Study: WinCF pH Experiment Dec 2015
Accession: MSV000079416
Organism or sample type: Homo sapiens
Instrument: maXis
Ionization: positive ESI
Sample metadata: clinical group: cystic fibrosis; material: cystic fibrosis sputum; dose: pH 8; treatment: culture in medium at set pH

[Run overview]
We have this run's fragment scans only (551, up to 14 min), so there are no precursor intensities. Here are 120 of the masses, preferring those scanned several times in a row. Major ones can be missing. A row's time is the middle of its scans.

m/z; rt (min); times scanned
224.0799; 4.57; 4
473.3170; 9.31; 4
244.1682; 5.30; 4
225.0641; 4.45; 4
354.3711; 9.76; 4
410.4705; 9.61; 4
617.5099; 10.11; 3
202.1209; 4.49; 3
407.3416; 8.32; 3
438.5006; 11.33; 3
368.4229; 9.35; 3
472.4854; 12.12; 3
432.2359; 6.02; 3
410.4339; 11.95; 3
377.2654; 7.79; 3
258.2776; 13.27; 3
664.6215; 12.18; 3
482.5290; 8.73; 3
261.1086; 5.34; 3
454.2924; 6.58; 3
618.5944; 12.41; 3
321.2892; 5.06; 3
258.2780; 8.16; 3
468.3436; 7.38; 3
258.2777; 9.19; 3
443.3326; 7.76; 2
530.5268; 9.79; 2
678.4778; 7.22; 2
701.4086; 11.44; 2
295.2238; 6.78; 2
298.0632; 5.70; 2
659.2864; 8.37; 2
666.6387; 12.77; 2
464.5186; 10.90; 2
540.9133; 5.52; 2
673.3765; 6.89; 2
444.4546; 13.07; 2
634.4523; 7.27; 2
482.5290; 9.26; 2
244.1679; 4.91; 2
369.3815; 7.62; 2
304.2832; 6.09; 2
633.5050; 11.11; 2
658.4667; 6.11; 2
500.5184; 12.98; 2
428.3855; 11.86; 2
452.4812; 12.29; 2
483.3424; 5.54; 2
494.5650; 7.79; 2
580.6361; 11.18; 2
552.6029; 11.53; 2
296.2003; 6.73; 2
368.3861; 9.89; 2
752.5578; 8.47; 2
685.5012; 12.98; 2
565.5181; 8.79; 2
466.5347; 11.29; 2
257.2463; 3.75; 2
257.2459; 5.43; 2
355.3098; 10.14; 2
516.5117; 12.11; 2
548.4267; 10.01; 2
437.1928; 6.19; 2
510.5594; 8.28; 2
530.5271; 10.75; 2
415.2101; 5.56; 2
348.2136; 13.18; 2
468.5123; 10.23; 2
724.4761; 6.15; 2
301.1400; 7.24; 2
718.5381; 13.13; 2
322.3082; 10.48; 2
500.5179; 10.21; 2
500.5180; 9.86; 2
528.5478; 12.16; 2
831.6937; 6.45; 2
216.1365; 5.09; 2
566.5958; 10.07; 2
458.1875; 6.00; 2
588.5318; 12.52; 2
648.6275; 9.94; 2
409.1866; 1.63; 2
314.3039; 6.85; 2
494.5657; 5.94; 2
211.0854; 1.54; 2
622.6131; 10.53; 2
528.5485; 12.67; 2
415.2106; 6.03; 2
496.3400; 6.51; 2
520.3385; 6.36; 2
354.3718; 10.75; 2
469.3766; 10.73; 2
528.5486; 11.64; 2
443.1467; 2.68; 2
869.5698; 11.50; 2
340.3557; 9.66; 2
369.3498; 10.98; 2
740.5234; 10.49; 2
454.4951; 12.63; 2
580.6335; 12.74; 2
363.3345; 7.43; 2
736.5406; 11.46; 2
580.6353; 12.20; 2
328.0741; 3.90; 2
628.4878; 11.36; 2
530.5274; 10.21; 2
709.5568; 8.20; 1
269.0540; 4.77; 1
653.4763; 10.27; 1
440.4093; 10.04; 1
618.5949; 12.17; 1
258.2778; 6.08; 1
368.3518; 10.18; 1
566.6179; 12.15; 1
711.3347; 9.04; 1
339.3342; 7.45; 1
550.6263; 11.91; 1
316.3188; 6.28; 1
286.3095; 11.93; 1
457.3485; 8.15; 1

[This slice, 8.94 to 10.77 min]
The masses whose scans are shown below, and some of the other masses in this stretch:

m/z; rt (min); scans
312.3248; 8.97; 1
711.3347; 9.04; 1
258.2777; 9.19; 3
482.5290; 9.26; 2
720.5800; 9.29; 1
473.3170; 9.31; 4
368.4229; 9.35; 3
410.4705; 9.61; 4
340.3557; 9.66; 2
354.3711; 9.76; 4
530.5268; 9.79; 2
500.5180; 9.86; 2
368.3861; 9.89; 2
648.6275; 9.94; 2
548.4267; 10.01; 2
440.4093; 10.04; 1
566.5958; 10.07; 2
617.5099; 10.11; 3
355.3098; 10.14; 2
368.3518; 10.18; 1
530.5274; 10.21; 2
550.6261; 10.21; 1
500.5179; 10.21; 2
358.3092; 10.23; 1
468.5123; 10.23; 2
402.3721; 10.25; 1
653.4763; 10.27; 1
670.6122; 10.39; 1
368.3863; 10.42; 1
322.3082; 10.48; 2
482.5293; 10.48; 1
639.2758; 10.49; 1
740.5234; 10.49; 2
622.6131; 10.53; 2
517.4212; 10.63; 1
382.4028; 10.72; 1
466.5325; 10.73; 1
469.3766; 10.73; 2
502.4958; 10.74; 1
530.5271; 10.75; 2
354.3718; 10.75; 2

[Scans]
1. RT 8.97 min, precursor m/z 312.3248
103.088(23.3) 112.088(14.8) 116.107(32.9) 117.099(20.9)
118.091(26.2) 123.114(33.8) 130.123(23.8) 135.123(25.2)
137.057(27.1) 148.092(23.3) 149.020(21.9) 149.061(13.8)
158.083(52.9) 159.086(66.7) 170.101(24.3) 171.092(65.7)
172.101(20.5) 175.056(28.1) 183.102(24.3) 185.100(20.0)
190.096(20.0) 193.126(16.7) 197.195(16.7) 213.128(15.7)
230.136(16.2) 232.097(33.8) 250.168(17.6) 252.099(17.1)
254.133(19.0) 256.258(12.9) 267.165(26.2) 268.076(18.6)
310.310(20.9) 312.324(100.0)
Best ion formula, uncertain: C20H42NO+. Some main peaks are unassigned, so the spectrum may be mixed.

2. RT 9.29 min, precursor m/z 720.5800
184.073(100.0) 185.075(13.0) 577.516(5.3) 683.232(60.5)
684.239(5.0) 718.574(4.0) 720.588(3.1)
Tentatively the lipid PC O-32:0 (C40H82NO7P, [M+H]+). A better scan would help confirm this.
Peaks:
- 577.516 = C37H69O4+
- 720.588 = precursor

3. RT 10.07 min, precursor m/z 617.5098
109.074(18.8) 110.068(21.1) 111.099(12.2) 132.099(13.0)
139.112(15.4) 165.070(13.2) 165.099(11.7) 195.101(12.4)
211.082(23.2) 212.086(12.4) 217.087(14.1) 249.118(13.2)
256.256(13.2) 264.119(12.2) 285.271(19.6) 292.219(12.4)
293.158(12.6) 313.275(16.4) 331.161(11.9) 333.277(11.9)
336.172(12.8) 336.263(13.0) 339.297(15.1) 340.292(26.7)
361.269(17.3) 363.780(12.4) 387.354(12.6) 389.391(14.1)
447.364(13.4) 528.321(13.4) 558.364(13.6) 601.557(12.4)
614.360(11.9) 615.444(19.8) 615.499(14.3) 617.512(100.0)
Best ion formula, uncertain: C39H69O5+. A better scan would help confirm this. Some main peaks are unassigned, so the spectrum may be mixed.

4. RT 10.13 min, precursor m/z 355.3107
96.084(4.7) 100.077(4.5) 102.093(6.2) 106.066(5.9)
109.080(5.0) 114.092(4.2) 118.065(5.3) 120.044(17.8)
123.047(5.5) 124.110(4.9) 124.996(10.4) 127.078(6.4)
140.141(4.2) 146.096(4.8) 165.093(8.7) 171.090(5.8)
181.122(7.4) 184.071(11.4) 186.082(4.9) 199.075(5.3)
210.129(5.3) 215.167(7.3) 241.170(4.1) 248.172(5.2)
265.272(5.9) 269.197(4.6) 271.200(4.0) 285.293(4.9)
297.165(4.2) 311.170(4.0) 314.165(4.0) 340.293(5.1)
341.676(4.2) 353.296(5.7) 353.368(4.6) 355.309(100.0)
Low-mass fragments fit 146.096 C10H12N+, 118.065 C8H8N+, 114.092 C6H12NO+, 106.066 C7H8N+.

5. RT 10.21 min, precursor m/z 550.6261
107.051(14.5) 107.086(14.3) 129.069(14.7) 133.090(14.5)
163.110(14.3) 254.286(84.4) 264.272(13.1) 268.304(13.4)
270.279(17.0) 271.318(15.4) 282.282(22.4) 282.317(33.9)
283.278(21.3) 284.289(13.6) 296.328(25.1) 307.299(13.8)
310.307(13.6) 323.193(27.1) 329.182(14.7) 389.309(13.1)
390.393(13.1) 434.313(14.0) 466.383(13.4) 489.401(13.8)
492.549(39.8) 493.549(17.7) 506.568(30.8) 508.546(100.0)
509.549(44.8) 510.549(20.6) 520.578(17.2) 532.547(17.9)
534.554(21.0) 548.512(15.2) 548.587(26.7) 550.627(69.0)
Best ion formula, uncertain: C38H80N+. Some main peaks are unassigned, so the spectrum may be mixed.

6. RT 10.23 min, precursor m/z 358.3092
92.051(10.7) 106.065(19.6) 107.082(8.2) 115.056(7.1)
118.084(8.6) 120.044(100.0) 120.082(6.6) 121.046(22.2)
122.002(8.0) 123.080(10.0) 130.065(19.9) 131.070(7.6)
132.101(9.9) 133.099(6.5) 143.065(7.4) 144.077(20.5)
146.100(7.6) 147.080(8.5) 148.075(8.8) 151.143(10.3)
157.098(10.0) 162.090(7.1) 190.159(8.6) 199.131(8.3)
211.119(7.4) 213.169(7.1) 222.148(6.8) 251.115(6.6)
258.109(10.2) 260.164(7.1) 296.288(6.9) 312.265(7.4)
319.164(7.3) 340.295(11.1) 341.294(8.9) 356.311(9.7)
Best ion formula, uncertain: C24H40NO+.
Peaks:
- 106.065 = C7H8N+
- 120.044 = C7H6NO+
- 123.080 = C8H11O+
- 130.065 = C9H8N+
- 147.080 = C10H11O+
- 148.075 = C9H10NO+
- 162.090 = C10H12NO+ (C14H28 lost)
- 190.159 = C13H20N+ (C11H20O lost)
- 312.265 = C22H34N+ (C2H6O lost)

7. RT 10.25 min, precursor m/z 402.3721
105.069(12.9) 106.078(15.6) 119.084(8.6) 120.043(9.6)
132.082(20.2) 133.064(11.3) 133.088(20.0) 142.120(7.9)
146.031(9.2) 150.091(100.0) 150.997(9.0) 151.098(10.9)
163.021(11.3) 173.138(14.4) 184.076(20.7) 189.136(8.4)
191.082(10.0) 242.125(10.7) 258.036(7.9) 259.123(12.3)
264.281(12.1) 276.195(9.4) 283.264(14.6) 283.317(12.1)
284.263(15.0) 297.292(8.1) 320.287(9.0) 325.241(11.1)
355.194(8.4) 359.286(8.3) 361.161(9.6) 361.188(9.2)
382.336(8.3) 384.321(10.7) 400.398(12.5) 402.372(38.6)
Best ion formula, uncertain: C27H48NO+. A better scan would help confirm this.
Peaks:
- 105.069 = C8H9+
- 106.078 = C8H10+•
- 119.084 = C9H11+
- 120.043 = C7H6NO+
- 133.064 = C9H9O+
- 150.091 = C9H12NO+
- 151.098 = C9H13NO+•
- 402.372 = precursor

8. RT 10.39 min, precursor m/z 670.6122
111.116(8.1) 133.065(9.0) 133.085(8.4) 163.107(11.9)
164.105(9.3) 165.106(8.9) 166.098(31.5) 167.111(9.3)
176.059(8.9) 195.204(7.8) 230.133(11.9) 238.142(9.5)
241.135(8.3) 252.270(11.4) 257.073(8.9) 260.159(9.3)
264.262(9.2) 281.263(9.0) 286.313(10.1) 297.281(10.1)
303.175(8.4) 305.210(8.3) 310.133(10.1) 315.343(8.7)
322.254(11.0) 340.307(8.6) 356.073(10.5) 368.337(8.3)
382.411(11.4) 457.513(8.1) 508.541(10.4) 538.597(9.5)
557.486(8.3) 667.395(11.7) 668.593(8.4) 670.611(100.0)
Best ion formula, uncertain: C42H81NNaO3+. Another ion of the same compound would help confirm this.

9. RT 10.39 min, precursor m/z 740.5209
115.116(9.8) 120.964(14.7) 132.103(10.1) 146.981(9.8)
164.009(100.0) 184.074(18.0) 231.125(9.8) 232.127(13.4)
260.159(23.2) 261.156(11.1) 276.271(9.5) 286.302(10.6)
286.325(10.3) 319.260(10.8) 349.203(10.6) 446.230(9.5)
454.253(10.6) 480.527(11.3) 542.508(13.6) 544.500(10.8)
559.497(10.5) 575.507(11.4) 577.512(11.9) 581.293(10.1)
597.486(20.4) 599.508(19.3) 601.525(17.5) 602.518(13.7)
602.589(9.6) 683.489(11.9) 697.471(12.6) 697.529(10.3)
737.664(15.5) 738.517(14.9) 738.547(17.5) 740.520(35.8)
Best ion formula, uncertain: C41H75NO8P+. Class: Glycerophospholipids.
Peaks:
- 319.260 = C21H35O2+
- 349.203 = C23H27NO2+•
- 446.230 = C21H37NO7P+
- 454.253 = C20H41NO8P+
- 683.489 = C38H70NO7P+•
- 740.520 = precursor

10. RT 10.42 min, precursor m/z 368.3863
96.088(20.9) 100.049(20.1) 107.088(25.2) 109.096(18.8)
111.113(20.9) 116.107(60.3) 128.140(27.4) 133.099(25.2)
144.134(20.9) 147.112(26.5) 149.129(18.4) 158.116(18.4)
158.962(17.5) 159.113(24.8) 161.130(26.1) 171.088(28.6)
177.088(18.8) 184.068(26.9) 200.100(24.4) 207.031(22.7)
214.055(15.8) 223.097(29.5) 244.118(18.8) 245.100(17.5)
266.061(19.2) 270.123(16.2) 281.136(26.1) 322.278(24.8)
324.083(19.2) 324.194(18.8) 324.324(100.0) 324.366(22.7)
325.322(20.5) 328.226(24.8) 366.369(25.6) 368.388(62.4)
Best ion formula, uncertain: C24H50NO+.

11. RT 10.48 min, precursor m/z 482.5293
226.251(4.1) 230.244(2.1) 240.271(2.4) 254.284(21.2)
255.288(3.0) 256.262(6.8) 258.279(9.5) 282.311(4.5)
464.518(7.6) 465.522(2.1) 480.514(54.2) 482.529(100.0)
Likely formula C32H67NO ([M+H]+, ion C32H68NO+).

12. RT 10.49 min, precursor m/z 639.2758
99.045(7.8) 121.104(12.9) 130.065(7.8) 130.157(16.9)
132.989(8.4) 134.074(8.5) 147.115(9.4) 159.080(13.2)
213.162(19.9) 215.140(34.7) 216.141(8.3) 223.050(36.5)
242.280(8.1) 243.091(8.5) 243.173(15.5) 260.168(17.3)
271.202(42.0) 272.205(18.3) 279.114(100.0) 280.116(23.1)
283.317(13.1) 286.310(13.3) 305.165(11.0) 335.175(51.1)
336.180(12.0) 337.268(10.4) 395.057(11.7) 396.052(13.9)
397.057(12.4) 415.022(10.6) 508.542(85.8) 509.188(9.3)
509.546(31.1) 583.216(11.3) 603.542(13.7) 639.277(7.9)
Mass differences fit C4H8 to 583.216. Low-mass fragments fit 130.065 C9H8N+.

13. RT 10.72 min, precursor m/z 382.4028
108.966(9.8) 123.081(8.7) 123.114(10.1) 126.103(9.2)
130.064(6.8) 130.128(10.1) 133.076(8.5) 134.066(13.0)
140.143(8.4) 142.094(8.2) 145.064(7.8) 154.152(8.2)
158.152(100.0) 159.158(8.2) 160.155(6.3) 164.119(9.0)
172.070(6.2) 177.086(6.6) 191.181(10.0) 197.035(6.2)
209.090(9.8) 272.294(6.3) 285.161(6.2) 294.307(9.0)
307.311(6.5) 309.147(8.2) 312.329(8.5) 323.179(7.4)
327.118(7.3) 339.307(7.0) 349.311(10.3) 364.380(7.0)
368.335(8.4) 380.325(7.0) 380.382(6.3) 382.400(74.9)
Best ion formula, uncertain: C25H52NO+.
Peaks:
- 140.143 = C9H18N+
- 158.152 = C9H20NO+
- 272.294 = C17H38NO+ (C8H14 lost)
- 382.400 = precursor

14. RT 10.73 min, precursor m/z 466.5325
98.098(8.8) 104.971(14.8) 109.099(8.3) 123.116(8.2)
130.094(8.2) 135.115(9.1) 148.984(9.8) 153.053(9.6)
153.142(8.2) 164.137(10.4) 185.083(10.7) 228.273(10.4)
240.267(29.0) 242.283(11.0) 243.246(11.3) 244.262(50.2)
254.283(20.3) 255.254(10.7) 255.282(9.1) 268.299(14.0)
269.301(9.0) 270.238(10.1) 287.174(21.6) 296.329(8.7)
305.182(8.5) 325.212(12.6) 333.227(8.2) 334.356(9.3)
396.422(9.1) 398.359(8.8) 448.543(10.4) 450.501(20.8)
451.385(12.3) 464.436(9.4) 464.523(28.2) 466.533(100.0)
Best ion formula, uncertain: C32H68N+.

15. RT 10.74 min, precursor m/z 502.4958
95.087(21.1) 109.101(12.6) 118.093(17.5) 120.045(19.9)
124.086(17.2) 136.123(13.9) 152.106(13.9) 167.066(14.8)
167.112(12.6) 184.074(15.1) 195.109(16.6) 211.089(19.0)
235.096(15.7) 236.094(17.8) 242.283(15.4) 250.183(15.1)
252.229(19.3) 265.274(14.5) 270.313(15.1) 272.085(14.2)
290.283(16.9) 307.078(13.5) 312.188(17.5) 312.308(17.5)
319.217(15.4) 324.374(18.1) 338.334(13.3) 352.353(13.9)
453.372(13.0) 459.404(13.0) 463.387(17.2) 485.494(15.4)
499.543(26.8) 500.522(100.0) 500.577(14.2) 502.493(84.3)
Low-mass fragments fit 124.086 C6H10N3+, 109.101 C8H13+.

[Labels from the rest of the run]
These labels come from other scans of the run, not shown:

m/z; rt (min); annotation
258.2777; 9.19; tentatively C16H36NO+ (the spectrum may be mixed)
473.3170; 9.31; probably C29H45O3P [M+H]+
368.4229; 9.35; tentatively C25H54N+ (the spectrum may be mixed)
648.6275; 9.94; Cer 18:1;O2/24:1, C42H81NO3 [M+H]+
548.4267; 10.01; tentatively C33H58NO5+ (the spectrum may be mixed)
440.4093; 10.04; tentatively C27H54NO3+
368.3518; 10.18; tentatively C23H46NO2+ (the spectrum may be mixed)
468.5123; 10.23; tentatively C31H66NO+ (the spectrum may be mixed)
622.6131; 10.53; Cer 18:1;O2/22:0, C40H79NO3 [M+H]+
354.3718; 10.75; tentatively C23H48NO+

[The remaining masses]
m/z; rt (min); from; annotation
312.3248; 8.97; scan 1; tentatively C20H42NO+ (the spectrum may be mixed)
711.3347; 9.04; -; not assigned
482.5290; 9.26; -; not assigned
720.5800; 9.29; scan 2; tentatively PC O-32:0, C40H82NO7P [M+H]+
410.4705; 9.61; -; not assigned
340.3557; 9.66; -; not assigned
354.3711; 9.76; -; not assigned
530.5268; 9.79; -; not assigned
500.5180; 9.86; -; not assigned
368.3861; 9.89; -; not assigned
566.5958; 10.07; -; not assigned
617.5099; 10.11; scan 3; tentatively C39H69O5+ (the spectrum may be mixed)
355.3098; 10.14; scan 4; not assigned
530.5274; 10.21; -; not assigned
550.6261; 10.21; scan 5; tentatively C38H80N+ (the spectrum may be mixed)
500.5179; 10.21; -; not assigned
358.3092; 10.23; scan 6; tentatively C24H40NO+
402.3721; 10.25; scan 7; tentatively C27H48NO+
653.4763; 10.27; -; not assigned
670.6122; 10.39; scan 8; tentatively C42H81NNaO3+
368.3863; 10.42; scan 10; tentatively C24H50NO+
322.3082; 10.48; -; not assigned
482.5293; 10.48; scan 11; probably C32H67NO [M+H]+
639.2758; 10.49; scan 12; not assigned
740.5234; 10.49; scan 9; tentatively C41H75NO8P+
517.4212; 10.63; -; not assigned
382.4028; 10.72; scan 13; tentatively C25H52NO+
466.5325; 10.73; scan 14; tentatively C32H68N+
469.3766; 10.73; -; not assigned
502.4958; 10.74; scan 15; not assigned
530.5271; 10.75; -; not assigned